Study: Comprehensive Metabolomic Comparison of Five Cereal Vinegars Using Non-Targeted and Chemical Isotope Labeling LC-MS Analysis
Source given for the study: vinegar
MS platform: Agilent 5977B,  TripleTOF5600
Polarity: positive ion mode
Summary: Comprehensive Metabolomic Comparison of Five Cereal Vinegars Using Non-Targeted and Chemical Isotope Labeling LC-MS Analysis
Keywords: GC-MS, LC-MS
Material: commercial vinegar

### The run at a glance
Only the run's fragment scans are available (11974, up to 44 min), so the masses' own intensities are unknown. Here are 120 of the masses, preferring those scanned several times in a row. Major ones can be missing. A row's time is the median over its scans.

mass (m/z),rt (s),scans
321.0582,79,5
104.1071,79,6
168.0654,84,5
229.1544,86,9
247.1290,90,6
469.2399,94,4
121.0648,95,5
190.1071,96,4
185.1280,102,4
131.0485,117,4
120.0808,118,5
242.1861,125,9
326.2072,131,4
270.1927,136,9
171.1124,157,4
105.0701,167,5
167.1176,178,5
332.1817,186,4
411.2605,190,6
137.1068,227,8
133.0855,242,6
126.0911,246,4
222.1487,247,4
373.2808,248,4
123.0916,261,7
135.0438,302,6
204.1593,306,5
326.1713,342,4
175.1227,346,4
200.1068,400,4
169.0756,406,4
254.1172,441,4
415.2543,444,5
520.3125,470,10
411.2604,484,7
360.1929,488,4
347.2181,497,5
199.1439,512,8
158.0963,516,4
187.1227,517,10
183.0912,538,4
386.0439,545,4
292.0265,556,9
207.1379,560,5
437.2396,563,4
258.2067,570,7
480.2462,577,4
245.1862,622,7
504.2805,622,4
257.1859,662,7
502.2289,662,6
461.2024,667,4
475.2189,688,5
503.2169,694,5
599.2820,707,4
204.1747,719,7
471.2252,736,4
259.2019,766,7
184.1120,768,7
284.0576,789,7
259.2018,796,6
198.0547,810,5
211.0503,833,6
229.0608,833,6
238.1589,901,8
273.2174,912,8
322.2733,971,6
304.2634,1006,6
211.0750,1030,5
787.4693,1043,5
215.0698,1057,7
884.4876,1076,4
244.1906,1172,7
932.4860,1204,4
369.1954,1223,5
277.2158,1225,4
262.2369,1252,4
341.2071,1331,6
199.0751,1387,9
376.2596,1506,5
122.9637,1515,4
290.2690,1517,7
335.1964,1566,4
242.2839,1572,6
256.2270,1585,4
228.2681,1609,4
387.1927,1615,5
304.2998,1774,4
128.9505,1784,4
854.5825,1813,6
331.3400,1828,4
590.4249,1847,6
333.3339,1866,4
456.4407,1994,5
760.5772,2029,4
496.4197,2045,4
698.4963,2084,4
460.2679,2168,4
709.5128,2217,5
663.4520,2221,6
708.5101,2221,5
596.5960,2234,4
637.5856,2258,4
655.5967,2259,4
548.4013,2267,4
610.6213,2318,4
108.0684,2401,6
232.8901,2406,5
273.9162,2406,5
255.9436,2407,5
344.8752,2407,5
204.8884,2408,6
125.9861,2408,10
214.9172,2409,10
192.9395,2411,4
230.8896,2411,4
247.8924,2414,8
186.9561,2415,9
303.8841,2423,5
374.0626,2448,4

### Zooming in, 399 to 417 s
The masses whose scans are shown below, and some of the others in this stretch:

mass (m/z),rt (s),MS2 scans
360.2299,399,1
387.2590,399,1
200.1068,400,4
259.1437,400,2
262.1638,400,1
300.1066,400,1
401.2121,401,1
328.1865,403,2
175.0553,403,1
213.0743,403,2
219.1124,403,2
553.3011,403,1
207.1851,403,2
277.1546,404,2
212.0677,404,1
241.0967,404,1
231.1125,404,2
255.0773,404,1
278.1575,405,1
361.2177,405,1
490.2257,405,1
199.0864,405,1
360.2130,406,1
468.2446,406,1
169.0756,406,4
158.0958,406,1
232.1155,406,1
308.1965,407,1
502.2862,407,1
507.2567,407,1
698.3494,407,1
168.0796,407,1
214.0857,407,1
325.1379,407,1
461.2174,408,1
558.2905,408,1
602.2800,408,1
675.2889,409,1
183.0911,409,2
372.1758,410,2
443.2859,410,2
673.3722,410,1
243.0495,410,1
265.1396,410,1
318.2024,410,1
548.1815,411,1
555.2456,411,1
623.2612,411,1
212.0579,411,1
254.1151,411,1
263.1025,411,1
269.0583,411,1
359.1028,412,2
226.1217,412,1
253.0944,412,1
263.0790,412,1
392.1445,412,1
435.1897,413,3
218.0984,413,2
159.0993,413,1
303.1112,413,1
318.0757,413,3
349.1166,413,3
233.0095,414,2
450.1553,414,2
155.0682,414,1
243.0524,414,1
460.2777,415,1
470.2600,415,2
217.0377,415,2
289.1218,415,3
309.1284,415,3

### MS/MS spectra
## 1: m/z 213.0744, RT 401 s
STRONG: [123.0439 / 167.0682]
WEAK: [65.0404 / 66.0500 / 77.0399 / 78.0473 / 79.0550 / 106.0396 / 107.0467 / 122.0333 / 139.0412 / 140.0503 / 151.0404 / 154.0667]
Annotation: Best ion formula, uncertain: C10H13O5+. This spectrum alone may not be enough to confirm it.

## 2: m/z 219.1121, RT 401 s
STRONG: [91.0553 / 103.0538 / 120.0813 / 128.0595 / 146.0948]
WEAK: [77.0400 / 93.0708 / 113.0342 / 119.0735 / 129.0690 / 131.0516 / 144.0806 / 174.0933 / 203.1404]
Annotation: C12H15N2O2+; most likely C12H14N2O2 as [M+H]+. No structure assigned. (p = 0.96). Class: Carboxylic acids and derivatives.
Annotated peaks:
  129.0690 C10H9+ (C2H6N2O2 lost)
  120.0813 C8H10N+ (C4H5NO2 lost)
  113.0342 C4H5N2O2+
  103.0538 C8H7+
  93.0708 C7H9+
  91.0553 C7H7+
Possible structures for C12H14N2O2 [M+H]+ (probability):
  Cyclo(L-Phe-Ala), CC1NC(=O)C(Cc2ccccc2)NC1=O, p=0.35
  none of these, p=0.65

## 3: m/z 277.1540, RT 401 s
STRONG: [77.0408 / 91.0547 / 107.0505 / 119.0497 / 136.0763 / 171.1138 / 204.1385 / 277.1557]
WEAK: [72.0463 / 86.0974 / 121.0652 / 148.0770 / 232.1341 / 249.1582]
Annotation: Putatively Cyclo(Tyr-Leu) (C15H20N2O3, [M+H]+): CC(C)CC1NC(=O)C(Cc2ccc(O)cc2)NC1=O Isomers are not excluded.
Annotated peaks:
  277.1557 C15H21N2O3+ (precursor)
  232.1341 C14H18NO2+ (CH3NO lost)
  204.1385 C13H18NO+ (C2H3NO2 lost)
  171.1138 C8H15N2O2+
  148.0770 C9H10NO+
  136.0763 C8H10NO+
  121.0652 C8H9O+
  119.0497 C8H7O+
  91.0547 C7H7+
  86.0974 C5H12N+

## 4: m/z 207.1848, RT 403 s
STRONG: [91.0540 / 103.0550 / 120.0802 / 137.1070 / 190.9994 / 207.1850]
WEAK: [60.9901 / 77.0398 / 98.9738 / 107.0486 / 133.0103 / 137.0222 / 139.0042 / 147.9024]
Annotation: C13H23N2+; most likely C13H22N2 as [M+H]+. No structure assigned. (p = 0.78).
Annotated peaks:
  207.1850 C13H23N2+ (precursor)
  137.1070 C8H13N2+ (C5H10 lost)
  120.0802 C8H10N+ (C5H13N lost)
  103.0550 C8H7+
  91.0540 C7H7+
  77.0398 C6H5+

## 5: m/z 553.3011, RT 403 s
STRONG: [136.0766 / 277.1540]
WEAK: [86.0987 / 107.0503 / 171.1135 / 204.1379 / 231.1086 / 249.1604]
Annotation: Best ion formula, uncertain: C30H41N4O6+. (p = 0.59).
Annotated peaks:
  277.1540 C15H21N2O3+
  249.1604 C14H21N2O2+
  204.1379 C13H18NO+
  171.1135 C8H15N2O2+
  136.0766 C8H10NO+

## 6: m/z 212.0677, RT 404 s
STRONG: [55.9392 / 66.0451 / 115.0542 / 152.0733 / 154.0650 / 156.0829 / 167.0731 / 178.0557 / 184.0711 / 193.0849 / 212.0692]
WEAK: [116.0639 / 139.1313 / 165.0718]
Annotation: Low-mass fragments fit 115.0542 C9H7+. Formula: undetermined. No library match.

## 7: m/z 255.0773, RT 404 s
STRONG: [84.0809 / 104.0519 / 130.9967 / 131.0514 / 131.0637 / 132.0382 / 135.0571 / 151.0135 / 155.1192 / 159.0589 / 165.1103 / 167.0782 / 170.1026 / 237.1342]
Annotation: Formula: undetermined. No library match.

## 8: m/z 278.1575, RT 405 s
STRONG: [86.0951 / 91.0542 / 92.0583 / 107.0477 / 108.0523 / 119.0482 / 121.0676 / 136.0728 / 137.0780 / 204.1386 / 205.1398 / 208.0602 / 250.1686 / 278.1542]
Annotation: Composition C15H21N2O3+; not identified further. The selected precursor is its M+1 isotope peak.

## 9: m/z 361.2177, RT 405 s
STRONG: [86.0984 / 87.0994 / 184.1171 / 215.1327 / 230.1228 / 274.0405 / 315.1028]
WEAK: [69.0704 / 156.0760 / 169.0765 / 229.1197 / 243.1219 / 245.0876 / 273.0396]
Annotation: Best ion formula, uncertain: C16H30N3O6+. The selected precursor is its M+1 isotope peak.

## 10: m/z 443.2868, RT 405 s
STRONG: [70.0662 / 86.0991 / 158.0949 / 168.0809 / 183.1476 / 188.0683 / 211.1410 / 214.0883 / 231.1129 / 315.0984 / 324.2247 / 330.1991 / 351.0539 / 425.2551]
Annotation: C21H39N4O6+; most likely C21H38N4O6 as [M+H]+. No structure assigned. This scan alone may not settle the call. (p = 0.88).
Annotated peaks:
  425.2551 C21H35N3O6+•
  231.1129 C13H15N2O2+
  211.1410 C6H19N4O4+
  168.0809 C12H10N+
  70.0662 C4H8N+

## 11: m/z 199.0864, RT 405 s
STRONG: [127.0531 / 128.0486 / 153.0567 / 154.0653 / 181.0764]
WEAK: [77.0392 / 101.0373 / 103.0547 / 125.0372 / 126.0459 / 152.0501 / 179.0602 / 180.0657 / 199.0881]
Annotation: C12H11N2O+; most likely C12H10N2O as [M+H]+. No structure assigned. (p = 0.95).
Annotated peaks:
  199.0881 C12H11N2O+ (precursor)
  181.0764 C12H9N2+ (H2O lost)
  154.0653 C11H8N+ (CH3NO lost)
  153.0567 C11H7N+•
  152.0501 C11H6N+ (CH5NO lost)
  128.0486 C9H6N+ (C3H5NO lost)
  77.0392 C6H5+
Possible structures for C12H10N2O [M+H]+ (probability):
  OCc1nccc2c1[nH]c1ccccc12, p=0.19
  9H-pyrido[3,4-b]indol-3-ylmethanol, OCc1cc2c(cn1)[nH]c1ccccc12, p=0.12
  none of these, p=0.69

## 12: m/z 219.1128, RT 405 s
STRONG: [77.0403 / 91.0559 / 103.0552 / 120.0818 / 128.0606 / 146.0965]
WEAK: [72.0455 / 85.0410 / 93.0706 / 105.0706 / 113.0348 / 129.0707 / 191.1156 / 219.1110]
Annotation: C12H15N2O2+; most likely C12H14N2O2 as [M+H]+. No structure assigned. (p = 0.96).
Annotated peaks:
  219.1110 C12H15N2O2+ (precursor)
  146.0965 C10H12N+ (C2H3NO2 lost)
  129.0707 C10H9+ (C2H6N2O2 lost)
  120.0818 C8H10N+ (C4H5NO2 lost)
  113.0348 C4H5N2O2+
  105.0706 C8H9+
  103.0552 C8H7+
  93.0706 C7H9+
  72.0455 C3H6NO+
Possible structures for C12H14N2O2 [M+H]+ (probability):
  Cyclo(L-Phe-Ala), CC1NC(=O)C(Cc2ccccc2)NC1=O, p=0.35
  none of these, p=0.65

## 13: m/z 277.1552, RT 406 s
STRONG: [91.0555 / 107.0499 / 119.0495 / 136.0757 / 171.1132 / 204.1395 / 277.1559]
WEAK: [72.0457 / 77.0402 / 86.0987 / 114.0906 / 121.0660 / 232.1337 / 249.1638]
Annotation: Neutral formula C15H20N2O3 ([M+H]+); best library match Cyclo(Tyr-Leu), SMILES CC(C)CC1NC(=O)C(Cc2ccc(O)cc2)NC1=O. Isomers are not excluded.
Annotated peaks:
  277.1559 C15H21N2O3+ (precursor)
  232.1337 C14H18NO2+ (CH3NO lost)
  204.1395 C13H18NO+ (C2H3NO2 lost)
  171.1132 C8H15N2O2+
  136.0757 C8H10NO+
  121.0660 C8H9O+
  119.0495 C8H7O+
  114.0906 C6H12NO+
  107.0499 C7H7O+
  91.0555 C7H7+

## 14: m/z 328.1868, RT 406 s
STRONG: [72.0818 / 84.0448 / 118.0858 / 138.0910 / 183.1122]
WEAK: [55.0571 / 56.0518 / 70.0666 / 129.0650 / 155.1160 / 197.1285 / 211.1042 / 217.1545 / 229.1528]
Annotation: C15H26N3O5+; most likely C15H25N3O5 as [M+H]+. No structure assigned. (p = 0.91).
Annotated peaks:
  197.1285 C10H17N2O2+
  183.1122 C9H15N2O2+
  138.0910 C8H12NO+
  129.0650 C5H9N2O2+
  118.0858 C5H12NO2+
  84.0448 C4H6NO+
  72.0818 C4H10N+
Possible structures (probability):
  CC(C)C(NC(=O)C(NC(=O)C1CCC(=O)N1)C(C)C)C(=O)O as [M+H]+ (in silico), p=0.19
  Glu-Val-Val, CC(C)C(NC(=O)C(NC(=O)C(N)CCC(=O)O)C(C)C)C(=O)O as [M+H-H2O]+, p=0.11
  none of these, p=0.70

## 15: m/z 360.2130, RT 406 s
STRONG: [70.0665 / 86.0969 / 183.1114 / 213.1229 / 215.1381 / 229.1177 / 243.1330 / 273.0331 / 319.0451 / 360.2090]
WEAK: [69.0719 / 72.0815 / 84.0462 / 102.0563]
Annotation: [M+H]+ of C16H29N3O6; a weak lead is Ile-Glu-Val, CCC(C)C(N)C(=O)NC(CCC(=O)O)C(=O)NC(C(=O)O)C(C)C or something close to it. (p = 0.52).
Annotated peaks:
  243.1330 C11H19N2O4+
  229.1177 C10H17N2O4+
  215.1381 C10H19N2O3+
  213.1229 C10H17N2O3+
  86.0969 C5H12N+
  72.0815 C4H10N+
Possible structures for C16H29N3O6 [M+H]+ (probability):
  Ile-Glu-Val, CCC(C)C(N)C(=O)NC(CCC(=O)O)C(=O)NC(C(=O)O)C(C)C, p=0.43
  Leu-Glu-Val, CC(C)CC(N)C(=O)NC(CCC(=O)O)C(=O)NC(C(=O)O)C(C)C, p=0.09
  none of these, p=0.48

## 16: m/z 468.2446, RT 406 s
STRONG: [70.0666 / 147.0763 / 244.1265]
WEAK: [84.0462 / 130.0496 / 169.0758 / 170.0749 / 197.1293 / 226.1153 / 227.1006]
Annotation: Composition C21H34N5O7+; not identified further. (p = 1.00). Class: Polypeptides.
Annotated peaks:
  244.1265 C5H18N5O6+
  169.0758 C11H9N2+
  147.0763 C5H11N2O3+
  130.0496 C5H8NO3+

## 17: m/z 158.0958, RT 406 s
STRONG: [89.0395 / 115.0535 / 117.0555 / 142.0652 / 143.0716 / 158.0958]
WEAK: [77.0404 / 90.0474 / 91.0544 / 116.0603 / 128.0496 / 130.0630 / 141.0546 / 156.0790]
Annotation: Composition C11H12N+; not identified further. Possibly formed in the source.

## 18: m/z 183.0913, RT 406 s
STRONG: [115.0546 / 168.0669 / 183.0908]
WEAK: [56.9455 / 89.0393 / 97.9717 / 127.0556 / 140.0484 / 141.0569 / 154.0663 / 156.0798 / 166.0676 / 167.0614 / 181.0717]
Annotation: Best ion formula, uncertain: C12H11N2+. This spectrum alone may not be enough to confirm it. (p = 0.67).
Annotated peaks:
  167.0614 C11H7N2+ (CH4 lost)
  154.0663 C11H8N+ (CH3N lost)
  141.0569 C10H7N+•
  115.0546 C9H7+ (C3H4N2 lost)
  89.0393 C7H5+ (C5H6N2 lost)
Possible structures for C12H10N2 [M+H]+ (probability):
  Harman, Cc1nccc2c1[nH]c1ccccc12, p=0.51
  none of these, p=0.49

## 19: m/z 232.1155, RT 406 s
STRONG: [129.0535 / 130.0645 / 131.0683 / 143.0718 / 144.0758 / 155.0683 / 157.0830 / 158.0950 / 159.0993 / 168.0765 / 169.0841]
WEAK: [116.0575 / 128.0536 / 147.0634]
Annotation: Best ion formula, uncertain: C13H15N2O2+. The selected precursor is its M+1 isotope peak.

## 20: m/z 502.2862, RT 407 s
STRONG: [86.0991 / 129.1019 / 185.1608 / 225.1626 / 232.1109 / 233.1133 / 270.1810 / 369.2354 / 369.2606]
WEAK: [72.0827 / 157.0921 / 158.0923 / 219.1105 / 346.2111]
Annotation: Best ion formula, uncertain: C22H40N5O8+. (p = 0.57).
Annotated peaks:
  369.2606 C16H37N2O7+
  369.2354 C14H33N4O7+
  270.1810 C13H24N3O3+
  233.1133 C9H17N2O5+
  232.1109 C17H14N+
  225.1626 C17H21+
  158.0923 C6H12N3O2+
  129.1019 C6H13N2O+

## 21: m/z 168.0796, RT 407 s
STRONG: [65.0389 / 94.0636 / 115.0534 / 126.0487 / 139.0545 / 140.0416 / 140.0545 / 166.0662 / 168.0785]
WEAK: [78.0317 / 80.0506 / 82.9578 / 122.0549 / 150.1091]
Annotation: Best ion formula, uncertain: C12H10N+.

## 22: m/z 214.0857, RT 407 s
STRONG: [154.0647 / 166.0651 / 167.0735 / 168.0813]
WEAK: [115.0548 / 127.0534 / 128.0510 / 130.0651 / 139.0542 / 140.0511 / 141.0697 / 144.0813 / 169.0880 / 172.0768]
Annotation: Composition C13H12NO2+; not identified further. (p = 1.00).
Annotated peaks:
  172.0768 C11H10NO+ (C2H2O lost)
  168.0813 C12H10N+ (CH2O2 lost)
  167.0735 C12H9N+•
  166.0651 C12H8N+ (CH4O2 lost)
  154.0647 C11H8N+ (C2H4O2 lost)
  144.0813 C10H10N+ (C3H2O2 lost)
  141.0697 C11H9+ (C2H3NO2 lost)
  139.0542 C11H7+ (C2H5NO2 lost)
  130.0651 C9H8N+ (C4H4O2 lost)
  127.0534 C10H7+ (C3H5NO2 lost)
  115.0548 C9H7+ (C4H5NO2 lost)

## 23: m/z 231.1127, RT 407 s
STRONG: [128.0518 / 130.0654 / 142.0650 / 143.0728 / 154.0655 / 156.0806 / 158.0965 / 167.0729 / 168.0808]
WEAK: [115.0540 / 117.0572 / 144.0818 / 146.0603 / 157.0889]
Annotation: Tetrahydroharman-3-carboxylic acid, C13H14N2O2, [M+H]+, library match (level 2). SMILES CC1NC(C(=O)O)Cc2c1[nH]c1ccccc21 No standard was run, so an isomer is possible.
Annotated peaks:
  168.0808 C12H10N+ (CH5NO2 lost)
  167.0729 C12H9N+•
  158.0965 C11H12N+ (C2H3NO2 lost)
  157.0889 C11H11N+•
  156.0806 C11H10N+ (C2H5NO2 lost)
  154.0655 C11H8N+ (C2H7NO2 lost)
  146.0603 C9H8NO+ (C4H7NO lost)
  144.0818 C10H10N+ (C3H5NO2 lost)
  143.0728 C10H9N+•
  142.0650 C10H8N+ (C3H7NO2 lost)
  130.0654 C9H8N+ indolylmethyl (quinolinium)
  117.0572 C8H7N+•
  115.0540 C9H7+

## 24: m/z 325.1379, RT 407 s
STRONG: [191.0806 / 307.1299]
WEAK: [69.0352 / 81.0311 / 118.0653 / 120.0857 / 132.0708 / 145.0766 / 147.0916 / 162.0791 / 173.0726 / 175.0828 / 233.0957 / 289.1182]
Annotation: Likely Quinoxalinedione + 2Methyl +, Cc1cc2[nH]c(=O)c(=O)n(CC(O)C(O)C(O)CO)c2cc1C (C15H20N2O6, [M+H]+). (p = 0.76). Class: Diazanaphthalenes.
Annotated peaks:
  307.1299 C15H19N2O5+ (H2O lost)
  191.0806 C10H11N2O2+ (piece *n1c(=O)c(=O)[nH]c2cc(C)c(C)cc21)
  147.0916 C9H11N2+
  145.0766 C9H9N2+
  118.0653 C8H8N+
Possible structures for C15H20N2O6 [M+H]+ (probability):
  Quinoxalinedione + 2Methyl +, Cc1cc2[nH]c(=O)c(=O)n(CC(O)C(O)C(O)CO)c2cc1C, p=0.76
  Cc1cc2[nH]c(=O)c(=O)[nH]c2c(CC(O)C(O)C(O)CO)c1C, p=0.05
  none of these, p=0.19

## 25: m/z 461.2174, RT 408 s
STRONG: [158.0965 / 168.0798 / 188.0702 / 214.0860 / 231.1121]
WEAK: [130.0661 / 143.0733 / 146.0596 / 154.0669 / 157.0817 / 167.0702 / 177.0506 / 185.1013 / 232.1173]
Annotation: Elutes with scan 23, and together they fit one molecule, C13H14N2O2, as [M+H]+ there and [2M+H]+ here. That would make the ion C26H29N4O4+.
Annotated peaks:
  231.1121 C13H15N2O2+
  214.0860 C13H12NO2+
  188.0702 C11H10NO2+
  168.0798 C12H10N+
  167.0702 C9H11O3+
  158.0965 C11H12N+
  146.0596 C9H8NO+
  143.0733 C10H9N+•
  130.0661 C9H8N+

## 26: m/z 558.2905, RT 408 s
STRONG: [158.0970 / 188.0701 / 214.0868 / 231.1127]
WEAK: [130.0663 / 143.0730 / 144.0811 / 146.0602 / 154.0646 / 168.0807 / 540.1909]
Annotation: Low-mass fragments fit 158.0970 C11H12N+, 130.0663 C9H8N+. Formula: undetermined. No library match.

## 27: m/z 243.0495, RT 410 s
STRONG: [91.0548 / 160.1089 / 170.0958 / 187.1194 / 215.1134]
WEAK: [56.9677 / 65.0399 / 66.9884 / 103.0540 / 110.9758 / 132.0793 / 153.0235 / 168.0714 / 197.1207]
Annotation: Elutes with scan 11, and the two masses fit one molecule, C12H10N2O, as [M+H]+ there and [M+2Na-H]+ here. Without that clue: Low-mass fragments fit 91.0548 C7H7+. Formula: undetermined. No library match.

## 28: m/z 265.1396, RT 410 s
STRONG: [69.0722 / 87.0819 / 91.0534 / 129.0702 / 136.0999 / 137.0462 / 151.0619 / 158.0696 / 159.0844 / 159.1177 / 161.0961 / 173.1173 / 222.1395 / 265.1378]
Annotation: Low-mass fragments fit 159.1177 C12H15+. Formula: undetermined. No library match.

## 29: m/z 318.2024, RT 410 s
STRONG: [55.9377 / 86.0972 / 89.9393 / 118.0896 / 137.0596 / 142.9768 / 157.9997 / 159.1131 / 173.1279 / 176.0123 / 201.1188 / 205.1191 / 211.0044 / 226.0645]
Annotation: Low-mass fragments fit 86.0972 C5H12N+. Formula: undetermined. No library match.

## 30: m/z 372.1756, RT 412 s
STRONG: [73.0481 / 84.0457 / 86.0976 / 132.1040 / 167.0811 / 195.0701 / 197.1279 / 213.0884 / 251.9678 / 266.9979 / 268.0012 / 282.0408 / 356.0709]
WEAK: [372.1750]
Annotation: Low-mass fragments fit 86.0976 C5H12N+. Formula: undetermined. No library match.

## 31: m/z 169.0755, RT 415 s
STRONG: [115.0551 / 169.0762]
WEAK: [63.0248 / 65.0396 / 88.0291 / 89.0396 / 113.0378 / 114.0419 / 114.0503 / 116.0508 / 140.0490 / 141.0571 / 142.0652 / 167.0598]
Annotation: Likely 5-Carboline, c1ccc2c(c1)[nH]c1ccncc12 or a close isomer (C11H8N2, [M+H]+). (p = 0.73).
Annotated peaks:
  169.0762 C11H9N2+ (precursor)
  142.0652 C10H8N+ (HCN lost)
  141.0571 C10H7N+•
  140.0490 C10H6N+ (CH3N lost)
  115.0551 C9H7+ (C2H2N2 lost)
  89.0396 C7H5+ (C4H4N2 lost)
  65.0396 C5H5+

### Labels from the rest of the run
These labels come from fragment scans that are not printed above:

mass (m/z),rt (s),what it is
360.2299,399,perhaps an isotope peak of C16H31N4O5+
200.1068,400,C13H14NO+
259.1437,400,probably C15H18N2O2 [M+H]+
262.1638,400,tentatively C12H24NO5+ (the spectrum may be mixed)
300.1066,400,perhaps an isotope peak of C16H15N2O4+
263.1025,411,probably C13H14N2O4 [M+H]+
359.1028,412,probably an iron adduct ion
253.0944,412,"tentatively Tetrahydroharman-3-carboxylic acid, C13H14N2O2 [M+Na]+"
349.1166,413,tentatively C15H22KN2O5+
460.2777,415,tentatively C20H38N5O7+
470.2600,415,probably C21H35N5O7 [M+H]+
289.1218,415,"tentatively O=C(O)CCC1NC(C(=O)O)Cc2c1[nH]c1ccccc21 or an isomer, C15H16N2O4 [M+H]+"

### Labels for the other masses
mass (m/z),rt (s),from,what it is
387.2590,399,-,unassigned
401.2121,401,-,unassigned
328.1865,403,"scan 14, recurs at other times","probably C15H25N3O5 [M+H]+ (perhaps background, or a peak's tail)"
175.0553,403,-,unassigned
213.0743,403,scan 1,tentatively C10H13O5+
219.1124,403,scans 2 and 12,probably C12H14N2O2 [M+H]+
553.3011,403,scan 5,tentatively C30H41N4O6+
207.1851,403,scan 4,probably C13H22N2 [M+H]+
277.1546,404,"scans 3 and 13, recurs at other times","putatively Cyclo(Tyr-Leu) or an isomer, C15H20N2O3 [M+H]+ (perhaps background, or a peak's tail)"
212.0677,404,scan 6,unassigned
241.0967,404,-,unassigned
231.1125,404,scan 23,"putatively Tetrahydroharman-3-carboxylic acid, C13H14N2O2 [M+H]+"
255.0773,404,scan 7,unassigned
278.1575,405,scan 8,perhaps an isotope peak of C15H21N2O3+
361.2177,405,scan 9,perhaps an isotope peak of C16H30N3O6+
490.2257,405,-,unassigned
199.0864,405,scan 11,probably C12H10N2O [M+H]+
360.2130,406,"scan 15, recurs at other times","tentatively Ile-Glu-Val or an isomer, C16H29N3O6 [M+H]+ (perhaps background, or a peak's tail)"
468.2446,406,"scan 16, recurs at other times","C21H34N5O7+ (perhaps background, or a peak's tail)"
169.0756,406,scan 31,"likely 5-Carboline or an isomer, C11H8N2 [M+H]+"
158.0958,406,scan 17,probably C11H12N+
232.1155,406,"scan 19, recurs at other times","perhaps an isotope peak of C13H15N2O2+ (perhaps background, or a peak's tail)"
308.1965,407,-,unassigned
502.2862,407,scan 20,tentatively C22H40N5O8+
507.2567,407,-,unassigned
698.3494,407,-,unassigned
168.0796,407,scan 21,tentatively C12H10N+
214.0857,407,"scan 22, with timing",probably [M+H-NH3]+ of the molecule that gives 231.1125 (putatively Tetrahydroharman-3-carboxylic acid)
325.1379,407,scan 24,"likely Quinoxalinedione + 2Methyl +, C15H20N2O6 [M+H]+"
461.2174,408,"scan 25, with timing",probably [2M+H]+ of the molecule that gives 231.1125 (putatively Tetrahydroharman-3-carboxylic acid)
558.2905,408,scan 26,unassigned
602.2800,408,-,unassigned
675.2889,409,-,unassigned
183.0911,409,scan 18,tentatively C12H11N2+
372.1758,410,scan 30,unassigned
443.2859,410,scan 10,probably C21H38N4O6 [M+H]+
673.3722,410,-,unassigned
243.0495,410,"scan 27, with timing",probably [M+2Na-H]+ of the molecule that gives 199.0864 (C12H10N2O)
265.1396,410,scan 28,unassigned
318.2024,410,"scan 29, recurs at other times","unassigned (perhaps background, or a peak's tail)"
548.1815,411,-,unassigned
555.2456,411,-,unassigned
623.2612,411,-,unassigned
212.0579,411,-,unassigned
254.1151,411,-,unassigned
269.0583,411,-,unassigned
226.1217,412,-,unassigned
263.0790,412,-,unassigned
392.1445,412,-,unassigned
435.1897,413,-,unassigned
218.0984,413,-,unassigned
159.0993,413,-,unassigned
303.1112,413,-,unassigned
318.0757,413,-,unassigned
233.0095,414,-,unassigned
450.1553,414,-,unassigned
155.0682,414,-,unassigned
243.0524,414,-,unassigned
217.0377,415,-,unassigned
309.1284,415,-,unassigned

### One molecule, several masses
- At 404 s, 3 masses probably come from one molecule, putatively Tetrahydroharman-3-carboxylic acid (C13H14N2O2): 231.1125 [M+H]+, 461.2174 [2M+H]+ and 214.0857 [M+H-NH3]+.
- At 405 s, 2 masses probably come from one molecule, C12H10N2O: 199.0864 [M+H]+ and 243.0495 [M+2Na-H]+.